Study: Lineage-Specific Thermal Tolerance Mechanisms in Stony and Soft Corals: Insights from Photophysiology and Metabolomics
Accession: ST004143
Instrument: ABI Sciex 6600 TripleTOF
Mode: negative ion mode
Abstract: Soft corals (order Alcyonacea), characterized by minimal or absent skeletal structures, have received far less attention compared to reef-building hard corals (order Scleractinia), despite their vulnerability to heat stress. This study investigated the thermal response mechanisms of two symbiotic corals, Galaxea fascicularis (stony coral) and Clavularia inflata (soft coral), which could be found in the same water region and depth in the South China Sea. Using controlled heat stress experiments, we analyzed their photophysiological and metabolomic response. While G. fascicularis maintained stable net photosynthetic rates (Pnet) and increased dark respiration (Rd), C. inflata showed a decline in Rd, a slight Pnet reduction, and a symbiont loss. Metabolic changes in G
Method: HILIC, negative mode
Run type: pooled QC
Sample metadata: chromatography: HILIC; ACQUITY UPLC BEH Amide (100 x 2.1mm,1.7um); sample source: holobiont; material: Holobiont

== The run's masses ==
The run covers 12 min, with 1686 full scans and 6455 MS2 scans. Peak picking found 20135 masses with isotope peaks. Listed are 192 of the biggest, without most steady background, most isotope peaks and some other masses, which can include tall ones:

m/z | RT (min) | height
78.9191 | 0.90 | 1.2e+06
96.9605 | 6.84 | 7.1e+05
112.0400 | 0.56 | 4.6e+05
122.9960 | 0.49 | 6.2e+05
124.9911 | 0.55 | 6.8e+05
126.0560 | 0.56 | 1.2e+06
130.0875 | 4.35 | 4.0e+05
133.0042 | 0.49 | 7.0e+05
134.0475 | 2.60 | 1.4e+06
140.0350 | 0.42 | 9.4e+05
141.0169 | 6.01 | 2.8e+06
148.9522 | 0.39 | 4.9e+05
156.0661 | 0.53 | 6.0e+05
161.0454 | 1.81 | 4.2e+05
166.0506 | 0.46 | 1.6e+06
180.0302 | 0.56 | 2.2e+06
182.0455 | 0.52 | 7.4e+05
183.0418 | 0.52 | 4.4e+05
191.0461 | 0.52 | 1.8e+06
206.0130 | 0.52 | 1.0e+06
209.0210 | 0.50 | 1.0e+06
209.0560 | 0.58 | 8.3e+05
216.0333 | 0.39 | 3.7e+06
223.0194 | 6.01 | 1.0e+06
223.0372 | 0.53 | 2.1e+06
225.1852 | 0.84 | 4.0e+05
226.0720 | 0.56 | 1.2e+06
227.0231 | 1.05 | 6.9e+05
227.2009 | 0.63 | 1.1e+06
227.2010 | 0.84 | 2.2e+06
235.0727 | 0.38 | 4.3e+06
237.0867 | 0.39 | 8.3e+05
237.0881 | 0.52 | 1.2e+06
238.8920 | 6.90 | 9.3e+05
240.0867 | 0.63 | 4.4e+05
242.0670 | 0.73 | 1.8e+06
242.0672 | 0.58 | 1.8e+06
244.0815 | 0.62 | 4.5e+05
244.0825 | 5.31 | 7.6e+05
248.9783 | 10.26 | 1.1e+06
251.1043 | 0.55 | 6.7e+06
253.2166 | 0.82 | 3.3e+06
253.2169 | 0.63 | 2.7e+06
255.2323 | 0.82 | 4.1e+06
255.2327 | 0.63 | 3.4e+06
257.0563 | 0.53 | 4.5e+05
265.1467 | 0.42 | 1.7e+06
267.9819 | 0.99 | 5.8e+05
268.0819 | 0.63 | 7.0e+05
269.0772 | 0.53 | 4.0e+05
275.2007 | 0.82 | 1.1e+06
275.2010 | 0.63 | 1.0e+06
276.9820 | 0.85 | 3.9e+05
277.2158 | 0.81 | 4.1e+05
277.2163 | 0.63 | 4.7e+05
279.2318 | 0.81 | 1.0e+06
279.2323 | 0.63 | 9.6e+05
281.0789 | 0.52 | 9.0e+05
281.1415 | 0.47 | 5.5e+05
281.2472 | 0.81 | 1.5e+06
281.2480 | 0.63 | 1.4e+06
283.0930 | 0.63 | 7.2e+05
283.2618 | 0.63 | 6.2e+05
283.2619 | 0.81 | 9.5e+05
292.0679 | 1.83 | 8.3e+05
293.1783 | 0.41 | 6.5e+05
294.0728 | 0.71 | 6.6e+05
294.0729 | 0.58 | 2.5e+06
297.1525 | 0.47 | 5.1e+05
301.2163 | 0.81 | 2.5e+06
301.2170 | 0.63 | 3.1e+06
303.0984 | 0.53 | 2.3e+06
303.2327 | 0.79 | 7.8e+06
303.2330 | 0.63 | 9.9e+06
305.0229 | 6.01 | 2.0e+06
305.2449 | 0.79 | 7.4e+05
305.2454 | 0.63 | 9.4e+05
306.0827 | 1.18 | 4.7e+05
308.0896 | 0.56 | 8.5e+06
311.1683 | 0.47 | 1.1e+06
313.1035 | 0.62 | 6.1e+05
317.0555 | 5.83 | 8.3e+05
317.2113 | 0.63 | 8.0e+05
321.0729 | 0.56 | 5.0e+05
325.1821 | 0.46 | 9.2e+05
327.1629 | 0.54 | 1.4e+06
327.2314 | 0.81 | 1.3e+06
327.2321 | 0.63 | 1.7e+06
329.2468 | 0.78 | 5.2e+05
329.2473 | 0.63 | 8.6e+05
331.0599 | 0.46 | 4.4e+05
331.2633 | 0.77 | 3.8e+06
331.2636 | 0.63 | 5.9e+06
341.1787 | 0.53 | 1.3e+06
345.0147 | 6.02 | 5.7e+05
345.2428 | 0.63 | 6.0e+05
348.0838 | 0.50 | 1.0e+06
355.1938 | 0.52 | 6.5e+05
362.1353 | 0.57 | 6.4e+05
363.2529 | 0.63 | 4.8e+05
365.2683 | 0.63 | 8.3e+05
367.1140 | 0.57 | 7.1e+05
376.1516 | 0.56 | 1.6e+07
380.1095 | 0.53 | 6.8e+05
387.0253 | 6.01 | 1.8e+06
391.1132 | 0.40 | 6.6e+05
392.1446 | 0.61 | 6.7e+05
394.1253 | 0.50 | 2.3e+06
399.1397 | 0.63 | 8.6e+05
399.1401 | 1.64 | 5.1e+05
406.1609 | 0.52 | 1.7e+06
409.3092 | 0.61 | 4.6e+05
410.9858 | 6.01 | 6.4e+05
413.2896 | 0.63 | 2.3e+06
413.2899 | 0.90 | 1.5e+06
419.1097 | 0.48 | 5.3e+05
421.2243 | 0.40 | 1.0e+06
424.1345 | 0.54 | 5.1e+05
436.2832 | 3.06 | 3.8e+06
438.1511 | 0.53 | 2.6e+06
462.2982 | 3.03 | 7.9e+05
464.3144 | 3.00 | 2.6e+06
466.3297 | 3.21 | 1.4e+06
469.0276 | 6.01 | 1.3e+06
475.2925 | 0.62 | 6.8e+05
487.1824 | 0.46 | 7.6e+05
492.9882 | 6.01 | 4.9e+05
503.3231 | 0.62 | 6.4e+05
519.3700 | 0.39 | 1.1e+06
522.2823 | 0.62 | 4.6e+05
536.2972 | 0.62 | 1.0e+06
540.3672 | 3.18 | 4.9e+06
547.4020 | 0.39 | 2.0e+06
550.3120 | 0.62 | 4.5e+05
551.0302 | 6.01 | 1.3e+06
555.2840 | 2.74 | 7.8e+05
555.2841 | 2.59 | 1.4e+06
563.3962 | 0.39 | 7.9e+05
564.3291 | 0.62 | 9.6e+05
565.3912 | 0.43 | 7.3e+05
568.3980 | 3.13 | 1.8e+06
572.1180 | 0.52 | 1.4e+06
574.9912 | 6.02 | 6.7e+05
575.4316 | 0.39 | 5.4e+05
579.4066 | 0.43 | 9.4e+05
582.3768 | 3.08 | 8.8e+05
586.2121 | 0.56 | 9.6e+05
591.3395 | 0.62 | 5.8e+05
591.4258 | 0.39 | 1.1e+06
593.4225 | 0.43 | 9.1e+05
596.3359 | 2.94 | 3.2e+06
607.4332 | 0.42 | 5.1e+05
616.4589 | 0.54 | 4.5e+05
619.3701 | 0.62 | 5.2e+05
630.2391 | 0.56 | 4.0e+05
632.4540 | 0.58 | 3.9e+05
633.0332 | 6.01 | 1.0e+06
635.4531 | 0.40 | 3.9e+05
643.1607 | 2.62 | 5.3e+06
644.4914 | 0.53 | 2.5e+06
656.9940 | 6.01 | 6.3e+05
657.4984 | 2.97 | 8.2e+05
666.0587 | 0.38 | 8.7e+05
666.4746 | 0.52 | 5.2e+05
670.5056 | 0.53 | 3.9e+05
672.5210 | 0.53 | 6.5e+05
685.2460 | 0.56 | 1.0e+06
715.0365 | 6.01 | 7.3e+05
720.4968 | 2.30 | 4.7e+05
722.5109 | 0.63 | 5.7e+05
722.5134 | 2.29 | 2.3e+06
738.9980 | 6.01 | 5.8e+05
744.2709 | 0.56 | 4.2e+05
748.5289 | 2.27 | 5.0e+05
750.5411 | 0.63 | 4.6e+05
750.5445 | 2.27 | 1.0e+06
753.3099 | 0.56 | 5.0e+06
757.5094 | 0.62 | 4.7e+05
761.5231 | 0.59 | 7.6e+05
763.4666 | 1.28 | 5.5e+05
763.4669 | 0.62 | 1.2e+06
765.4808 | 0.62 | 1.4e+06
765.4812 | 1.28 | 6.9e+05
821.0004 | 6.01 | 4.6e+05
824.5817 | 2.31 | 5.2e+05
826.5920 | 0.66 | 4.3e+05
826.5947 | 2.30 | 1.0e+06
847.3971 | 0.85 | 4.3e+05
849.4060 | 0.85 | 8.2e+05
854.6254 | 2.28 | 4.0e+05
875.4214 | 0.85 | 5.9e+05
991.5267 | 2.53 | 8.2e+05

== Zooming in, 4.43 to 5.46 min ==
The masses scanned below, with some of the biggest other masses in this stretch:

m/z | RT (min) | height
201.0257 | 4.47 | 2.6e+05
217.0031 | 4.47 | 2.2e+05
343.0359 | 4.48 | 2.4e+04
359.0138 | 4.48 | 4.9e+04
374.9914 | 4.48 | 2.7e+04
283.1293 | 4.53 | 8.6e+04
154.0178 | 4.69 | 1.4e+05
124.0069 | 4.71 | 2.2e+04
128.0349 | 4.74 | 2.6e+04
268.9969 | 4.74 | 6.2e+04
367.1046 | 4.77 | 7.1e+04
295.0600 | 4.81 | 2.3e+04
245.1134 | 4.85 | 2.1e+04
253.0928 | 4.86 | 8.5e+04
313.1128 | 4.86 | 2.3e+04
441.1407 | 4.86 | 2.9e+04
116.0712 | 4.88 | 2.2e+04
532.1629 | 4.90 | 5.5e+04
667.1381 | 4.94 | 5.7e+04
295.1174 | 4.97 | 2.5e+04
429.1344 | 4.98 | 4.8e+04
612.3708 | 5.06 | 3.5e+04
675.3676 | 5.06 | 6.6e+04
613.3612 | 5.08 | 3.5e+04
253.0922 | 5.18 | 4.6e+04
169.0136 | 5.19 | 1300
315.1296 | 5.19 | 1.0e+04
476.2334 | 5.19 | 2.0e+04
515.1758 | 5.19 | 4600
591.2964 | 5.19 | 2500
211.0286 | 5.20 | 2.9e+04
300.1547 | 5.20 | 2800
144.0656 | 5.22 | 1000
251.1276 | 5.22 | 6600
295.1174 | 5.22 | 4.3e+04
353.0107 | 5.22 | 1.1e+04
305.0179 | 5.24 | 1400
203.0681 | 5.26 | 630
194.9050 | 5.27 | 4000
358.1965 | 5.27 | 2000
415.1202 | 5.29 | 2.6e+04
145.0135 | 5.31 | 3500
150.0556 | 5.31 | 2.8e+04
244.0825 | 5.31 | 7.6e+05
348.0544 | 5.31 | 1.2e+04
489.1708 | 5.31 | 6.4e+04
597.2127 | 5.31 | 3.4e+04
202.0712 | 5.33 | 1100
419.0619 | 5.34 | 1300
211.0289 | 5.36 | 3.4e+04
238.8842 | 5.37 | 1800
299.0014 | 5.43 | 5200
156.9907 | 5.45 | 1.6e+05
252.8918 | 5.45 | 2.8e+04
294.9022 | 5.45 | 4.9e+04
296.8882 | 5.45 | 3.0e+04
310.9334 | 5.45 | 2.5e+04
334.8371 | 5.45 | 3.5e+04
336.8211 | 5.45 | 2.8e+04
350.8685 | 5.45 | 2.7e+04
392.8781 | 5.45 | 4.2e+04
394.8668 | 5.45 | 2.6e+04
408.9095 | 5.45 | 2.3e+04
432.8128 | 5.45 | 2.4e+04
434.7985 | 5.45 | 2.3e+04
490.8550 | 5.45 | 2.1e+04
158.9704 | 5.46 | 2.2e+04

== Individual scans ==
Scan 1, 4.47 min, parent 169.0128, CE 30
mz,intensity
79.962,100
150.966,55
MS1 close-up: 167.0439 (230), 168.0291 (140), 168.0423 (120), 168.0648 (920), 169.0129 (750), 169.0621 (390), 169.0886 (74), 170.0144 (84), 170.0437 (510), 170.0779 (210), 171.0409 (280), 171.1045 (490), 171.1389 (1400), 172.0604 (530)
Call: Tentative composition C5H6NaO5-. Another ion of the same compound would help confirm this. Some main peaks are unassigned, so the spectrum may be mixed.

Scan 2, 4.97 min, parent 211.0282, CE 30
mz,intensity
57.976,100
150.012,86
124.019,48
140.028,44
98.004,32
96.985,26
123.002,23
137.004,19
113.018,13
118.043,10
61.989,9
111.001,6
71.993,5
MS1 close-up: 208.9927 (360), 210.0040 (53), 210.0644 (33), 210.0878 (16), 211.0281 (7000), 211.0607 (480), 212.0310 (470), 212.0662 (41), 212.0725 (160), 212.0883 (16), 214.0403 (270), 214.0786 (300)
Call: C7H7N4O2S-; most likely C7H8N4O2S as [M-H]-. No structure assigned.
Annotated peaks: 57.976 CNS-; 71.993 C2H2NS-; 111.001 C4H3N2S-; 113.018 C4H5N2S- loss of C3H2N2O2; 123.002 C5H3N2S- loss of C2H4N2O2; 140.028 C5H6N3S- loss of C2HNO2; 150.012 C6H4N3S- loss of CH3NO2

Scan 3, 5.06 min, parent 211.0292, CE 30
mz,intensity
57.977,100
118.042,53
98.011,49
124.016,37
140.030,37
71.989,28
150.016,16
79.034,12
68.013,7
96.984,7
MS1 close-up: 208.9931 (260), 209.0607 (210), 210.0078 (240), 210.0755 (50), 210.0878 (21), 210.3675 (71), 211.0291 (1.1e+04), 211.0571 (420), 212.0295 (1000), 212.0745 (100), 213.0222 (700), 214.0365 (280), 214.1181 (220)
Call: C7H7N4O2S-; most likely C7H8N4O2S as [M-H]-. No structure assigned. A better scan would help confirm this.
Annotated peaks: 118.042 C6H4N3- loss of CH3NO2S; 124.016 C4H2N3O2- loss of C3H5NS; 140.030 C5H6N3S- loss of C2HNO2

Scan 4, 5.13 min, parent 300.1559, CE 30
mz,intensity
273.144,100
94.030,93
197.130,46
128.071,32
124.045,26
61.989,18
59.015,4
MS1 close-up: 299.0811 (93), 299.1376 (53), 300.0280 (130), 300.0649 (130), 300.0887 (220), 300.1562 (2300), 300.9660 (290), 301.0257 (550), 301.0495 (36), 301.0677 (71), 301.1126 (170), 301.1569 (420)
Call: Precursor loses HCN to 273.144. Formula candidates: C13H22N3O5-, score 0.68. Under C13H22N3O5-: peaks explained: 273.144 C12H21N2O5-, 197.130 C10H17N2O2-, 128.071 C6H10NO2-, 94.030 C5H4NO-. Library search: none.

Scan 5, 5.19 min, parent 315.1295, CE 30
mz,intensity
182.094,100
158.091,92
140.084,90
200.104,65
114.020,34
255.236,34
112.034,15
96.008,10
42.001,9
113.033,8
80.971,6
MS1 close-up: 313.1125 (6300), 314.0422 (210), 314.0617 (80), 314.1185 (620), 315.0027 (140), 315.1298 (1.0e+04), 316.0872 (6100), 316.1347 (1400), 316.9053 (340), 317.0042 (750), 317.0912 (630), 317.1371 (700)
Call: Tentative composition C12H19N4O6-.
Annotated peaks: 96.008 C4H2NO2-; 114.020 C4H4NO3-; 140.084 C6H10N3O-; 182.094 C8H12N3O2-; 200.104 C8H14N3O3-

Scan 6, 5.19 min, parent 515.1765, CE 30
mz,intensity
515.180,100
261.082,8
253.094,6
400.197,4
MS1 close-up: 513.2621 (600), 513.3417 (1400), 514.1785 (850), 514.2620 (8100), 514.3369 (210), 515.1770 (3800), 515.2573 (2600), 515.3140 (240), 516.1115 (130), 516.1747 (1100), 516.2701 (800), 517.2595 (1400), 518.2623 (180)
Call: Tentative composition C23H31O13-.
Annotated peaks: 253.094 C9H17O8-; 261.082 C7H17O10-; 515.180 C23H31O13- (precursor)

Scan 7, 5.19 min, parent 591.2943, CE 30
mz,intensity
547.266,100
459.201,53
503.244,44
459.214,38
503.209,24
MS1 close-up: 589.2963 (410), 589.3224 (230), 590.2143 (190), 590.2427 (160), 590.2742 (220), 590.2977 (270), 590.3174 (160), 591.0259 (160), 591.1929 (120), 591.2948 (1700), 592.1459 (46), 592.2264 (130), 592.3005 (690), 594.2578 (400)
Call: Formula candidates: C35H43O8-, score 0.36. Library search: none.

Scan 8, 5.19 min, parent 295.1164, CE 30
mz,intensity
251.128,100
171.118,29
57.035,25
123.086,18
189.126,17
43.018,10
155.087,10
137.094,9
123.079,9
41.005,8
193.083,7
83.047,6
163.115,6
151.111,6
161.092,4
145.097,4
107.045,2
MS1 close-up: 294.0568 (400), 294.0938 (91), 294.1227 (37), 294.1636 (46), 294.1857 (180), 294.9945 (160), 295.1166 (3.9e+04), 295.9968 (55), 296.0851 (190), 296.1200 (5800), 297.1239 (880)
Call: Tentative composition C15H19O6-. A better scan would help confirm this.
Annotated peaks: 43.018 C2H3O-; 57.035 C3H5O-; 155.087 C12H11-; 171.118 C13H15-; 251.128 C14H19O4- loss of CO2
Chance of each structure for C15H20O6 [M-H]-: 3-methyl-5-oxo-5-(3,4,5-trimethoxyphenyl)pentanoic acid, COc1cc(C(=O)CC(C)CC(=O)O)cc(OC)c1OC: 0.13; 3,5-bis(carboxymethyl)adamantane-1-carboxylic acid, O=C(O)CC12CC3CC(CC(=O)O)(C1)CC(C(=O)O)(C3)C2: 0.03; not listed: 0.84

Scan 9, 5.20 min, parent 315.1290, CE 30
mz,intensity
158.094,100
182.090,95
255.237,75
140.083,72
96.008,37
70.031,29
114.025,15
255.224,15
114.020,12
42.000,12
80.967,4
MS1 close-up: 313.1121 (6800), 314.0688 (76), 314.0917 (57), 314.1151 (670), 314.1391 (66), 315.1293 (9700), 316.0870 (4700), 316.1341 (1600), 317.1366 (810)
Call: Tentative composition C12H19N4O6-.
Annotated peaks: 42.000 CNO-; 70.031 C3H4NO-; 96.008 C4H2NO2-; 114.020 C4H4NO3-; 140.083 C6H10N3O-; 158.094 C6H12N3O2-

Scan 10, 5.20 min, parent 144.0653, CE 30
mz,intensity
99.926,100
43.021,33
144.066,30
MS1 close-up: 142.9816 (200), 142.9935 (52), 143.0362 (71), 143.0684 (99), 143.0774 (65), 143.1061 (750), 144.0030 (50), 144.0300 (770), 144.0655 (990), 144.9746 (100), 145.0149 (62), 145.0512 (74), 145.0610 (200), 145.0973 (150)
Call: Tentative composition C6H10NO3-. A better scan would help confirm this. Some main peaks are unassigned, so the spectrum may be mixed.

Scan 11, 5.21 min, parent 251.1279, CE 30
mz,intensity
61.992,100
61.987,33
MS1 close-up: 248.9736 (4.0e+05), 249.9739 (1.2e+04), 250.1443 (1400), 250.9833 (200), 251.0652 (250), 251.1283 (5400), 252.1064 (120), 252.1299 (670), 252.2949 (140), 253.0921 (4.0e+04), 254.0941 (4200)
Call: Appears at about the same time as scan 8, whose fragments include this mass, so it may be a piece broken off in the ion source. Without that clue: Tentative composition C14H19O4-. May be an in-source fragment. Some main peaks are unassigned, so the spectrum may be mixed.

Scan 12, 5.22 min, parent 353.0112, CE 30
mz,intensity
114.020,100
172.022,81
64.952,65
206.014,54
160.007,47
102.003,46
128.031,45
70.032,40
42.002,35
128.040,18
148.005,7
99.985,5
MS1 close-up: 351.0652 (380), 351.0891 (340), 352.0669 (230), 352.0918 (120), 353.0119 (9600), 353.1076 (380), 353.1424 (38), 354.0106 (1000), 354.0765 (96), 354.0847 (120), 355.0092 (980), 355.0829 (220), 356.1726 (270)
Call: C10H13N2O8S2-; most likely C10H14N2O8S2 as [M-H]-. No structure assigned.
Annotated peaks: 64.952 HS2-; 99.985 C3H2NOS-; 102.003 C3H4NOS-; 114.020 C4H4NO3-; 160.007 C5H6NO3S-; 172.022 C10H6NS-; 206.014 C6H8NO5S-

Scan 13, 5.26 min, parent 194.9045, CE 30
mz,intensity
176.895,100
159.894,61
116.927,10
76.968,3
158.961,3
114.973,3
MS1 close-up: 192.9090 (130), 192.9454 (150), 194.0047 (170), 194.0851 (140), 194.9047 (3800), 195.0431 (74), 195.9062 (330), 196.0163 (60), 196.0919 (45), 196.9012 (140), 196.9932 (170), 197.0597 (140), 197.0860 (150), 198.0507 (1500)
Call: Reads as inorganic or metal-containing ion.

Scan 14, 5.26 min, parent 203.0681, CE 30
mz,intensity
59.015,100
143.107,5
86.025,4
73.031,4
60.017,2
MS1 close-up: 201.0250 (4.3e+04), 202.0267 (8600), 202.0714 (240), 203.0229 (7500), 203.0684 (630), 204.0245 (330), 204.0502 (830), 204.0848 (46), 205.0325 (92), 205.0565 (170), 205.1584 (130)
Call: By mass alone: 59.015 C2H3O2-. Formula candidates: C7H11N2O5-, score 0.11. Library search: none. The spectrum may be mixed.

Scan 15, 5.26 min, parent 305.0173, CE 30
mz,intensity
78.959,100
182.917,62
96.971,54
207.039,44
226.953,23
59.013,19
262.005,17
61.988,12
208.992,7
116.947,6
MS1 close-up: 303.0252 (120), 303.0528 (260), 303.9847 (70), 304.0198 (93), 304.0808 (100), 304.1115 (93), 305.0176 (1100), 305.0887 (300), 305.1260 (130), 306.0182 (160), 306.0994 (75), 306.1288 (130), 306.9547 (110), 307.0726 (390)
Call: Tentative composition C9H10N2O8P-.
Annotated peaks: 59.013 C2H3O2-; 78.959 O3P-; 96.971 H2O4P-

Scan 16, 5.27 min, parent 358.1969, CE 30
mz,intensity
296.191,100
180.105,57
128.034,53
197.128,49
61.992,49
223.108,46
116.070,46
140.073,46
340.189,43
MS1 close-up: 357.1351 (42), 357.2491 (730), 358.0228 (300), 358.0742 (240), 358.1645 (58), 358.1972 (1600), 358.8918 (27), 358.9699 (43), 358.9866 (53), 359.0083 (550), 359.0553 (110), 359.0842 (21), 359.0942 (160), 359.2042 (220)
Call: Composition C16H28N3O6-; not identified further. A better scan would help confirm this.

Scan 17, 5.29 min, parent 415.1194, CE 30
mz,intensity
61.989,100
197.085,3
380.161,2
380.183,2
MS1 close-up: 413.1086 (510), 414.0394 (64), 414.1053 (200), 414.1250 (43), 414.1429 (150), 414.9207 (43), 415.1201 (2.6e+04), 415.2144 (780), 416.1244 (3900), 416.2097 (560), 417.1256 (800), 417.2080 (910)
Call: Formula candidates: C17H23N2O8S-, score 0.11. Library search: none.

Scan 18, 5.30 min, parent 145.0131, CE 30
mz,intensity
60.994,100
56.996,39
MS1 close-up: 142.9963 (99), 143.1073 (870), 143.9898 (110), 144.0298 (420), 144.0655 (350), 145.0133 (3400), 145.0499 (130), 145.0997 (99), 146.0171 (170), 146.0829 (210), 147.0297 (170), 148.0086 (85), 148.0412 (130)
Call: C5H5O5-; most likely C5H6O5 as [M-H]-. No structure assigned.
Annotated peaks: 60.994 CHO3- loss of C4H4O2

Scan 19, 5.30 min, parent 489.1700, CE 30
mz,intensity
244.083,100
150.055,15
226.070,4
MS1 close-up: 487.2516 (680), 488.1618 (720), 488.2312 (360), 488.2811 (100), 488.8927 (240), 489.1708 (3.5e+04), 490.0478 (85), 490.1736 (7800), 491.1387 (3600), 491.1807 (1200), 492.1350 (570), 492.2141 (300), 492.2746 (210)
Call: Possibly a dimer of the ion at 244.083. Formula candidates: C20H29N2O12-, score 0.37. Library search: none.

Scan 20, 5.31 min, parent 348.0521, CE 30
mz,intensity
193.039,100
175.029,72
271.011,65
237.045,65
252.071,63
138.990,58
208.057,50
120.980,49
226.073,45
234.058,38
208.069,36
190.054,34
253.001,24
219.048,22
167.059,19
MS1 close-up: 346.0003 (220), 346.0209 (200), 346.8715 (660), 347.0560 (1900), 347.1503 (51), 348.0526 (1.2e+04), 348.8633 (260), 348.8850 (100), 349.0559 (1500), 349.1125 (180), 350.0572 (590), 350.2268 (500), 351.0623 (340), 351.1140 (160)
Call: Formula: undetermined. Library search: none.

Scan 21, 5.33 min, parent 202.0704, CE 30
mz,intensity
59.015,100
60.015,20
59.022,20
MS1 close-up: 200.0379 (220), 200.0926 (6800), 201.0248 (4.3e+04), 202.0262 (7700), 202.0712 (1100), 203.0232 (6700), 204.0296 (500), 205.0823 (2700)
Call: Tentative composition C8H12NO5-. The spectrum may be mixed.
Annotated peaks: 59.015 C2H3O2-

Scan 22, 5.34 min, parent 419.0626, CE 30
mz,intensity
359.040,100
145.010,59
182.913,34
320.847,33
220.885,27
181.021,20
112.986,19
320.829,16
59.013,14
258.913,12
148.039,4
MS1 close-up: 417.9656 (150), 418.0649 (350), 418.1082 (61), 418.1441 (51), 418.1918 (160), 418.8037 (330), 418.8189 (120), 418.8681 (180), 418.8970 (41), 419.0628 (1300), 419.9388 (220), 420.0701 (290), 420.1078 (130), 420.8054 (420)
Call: Precursor loses C2H4O2 to 359.040. By mass alone: 59.013 C2H3O2-. Formula: undetermined. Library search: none.

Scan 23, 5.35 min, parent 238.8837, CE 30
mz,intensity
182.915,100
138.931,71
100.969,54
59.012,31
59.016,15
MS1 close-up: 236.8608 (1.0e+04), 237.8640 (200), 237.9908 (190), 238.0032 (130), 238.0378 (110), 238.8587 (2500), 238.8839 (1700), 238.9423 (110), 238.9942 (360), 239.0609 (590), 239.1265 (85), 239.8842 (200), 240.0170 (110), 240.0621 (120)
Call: Reads as inorganic or metal-containing ion. A better scan would help confirm this. The spectrum may be mixed.

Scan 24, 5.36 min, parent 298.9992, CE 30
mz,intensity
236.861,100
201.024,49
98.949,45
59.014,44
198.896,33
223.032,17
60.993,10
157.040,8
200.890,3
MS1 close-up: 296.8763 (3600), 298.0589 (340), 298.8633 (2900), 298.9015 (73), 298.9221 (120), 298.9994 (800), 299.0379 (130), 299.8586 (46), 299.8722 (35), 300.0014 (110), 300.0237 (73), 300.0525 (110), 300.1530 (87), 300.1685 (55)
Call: Precursor loses H3PO4 to 201.024. By mass alone: 59.014 C2H3O2-. Formula: undetermined. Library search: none. The spectrum may be mixed.

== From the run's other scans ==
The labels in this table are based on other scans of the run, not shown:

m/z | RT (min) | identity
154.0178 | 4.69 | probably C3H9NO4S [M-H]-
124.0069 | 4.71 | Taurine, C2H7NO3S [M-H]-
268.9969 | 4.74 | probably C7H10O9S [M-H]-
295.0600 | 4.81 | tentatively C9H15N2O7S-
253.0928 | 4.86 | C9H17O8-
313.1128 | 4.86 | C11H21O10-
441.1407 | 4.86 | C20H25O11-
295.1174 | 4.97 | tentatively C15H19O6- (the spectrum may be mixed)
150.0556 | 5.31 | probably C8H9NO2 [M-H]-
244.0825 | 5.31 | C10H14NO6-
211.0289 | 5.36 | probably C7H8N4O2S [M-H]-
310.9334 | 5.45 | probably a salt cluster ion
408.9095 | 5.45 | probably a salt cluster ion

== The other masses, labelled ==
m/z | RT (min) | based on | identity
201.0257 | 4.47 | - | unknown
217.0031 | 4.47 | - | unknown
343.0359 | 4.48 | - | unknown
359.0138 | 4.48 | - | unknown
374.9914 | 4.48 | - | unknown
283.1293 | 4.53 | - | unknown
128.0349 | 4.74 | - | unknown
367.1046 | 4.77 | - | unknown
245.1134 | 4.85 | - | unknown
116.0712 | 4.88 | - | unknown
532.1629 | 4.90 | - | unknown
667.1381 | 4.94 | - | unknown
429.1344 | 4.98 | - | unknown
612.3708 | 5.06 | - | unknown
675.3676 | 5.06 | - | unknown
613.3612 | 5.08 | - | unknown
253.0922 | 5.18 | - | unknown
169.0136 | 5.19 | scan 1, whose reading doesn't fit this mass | unknown
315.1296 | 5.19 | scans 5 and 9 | tentatively C12H19N4O6-
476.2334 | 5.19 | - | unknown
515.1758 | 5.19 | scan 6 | tentatively C23H31O13-
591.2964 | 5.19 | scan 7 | unknown
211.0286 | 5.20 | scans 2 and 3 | probably C7H8N4O2S [M-H]-
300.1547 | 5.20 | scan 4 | unknown
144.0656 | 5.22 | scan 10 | tentatively C6H10NO3- (the spectrum may be mixed)
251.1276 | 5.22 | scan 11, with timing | C14H19O4-, probably an in-source fragment of the molecule that gives 295.1174 (tentatively C15H19O6-)
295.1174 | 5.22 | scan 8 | tentatively C15H19O6-
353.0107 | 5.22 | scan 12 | probably C10H14N2O8S2 [M-H]-
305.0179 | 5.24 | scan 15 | tentatively C9H10N2O8P-
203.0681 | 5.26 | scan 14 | unknown
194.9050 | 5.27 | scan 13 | probably an inorganic or metal-containing ion
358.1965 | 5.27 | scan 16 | probably C16H28N3O6-
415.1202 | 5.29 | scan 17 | unknown
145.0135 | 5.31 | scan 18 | probably C5H6O5 [M-H]-
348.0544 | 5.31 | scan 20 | unknown
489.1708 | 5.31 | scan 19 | unknown
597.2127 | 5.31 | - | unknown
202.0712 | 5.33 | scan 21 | tentatively C8H12NO5- (the spectrum may be mixed)
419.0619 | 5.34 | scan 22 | unknown
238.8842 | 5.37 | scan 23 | probably an inorganic or metal-containing ion
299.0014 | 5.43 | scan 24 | unknown
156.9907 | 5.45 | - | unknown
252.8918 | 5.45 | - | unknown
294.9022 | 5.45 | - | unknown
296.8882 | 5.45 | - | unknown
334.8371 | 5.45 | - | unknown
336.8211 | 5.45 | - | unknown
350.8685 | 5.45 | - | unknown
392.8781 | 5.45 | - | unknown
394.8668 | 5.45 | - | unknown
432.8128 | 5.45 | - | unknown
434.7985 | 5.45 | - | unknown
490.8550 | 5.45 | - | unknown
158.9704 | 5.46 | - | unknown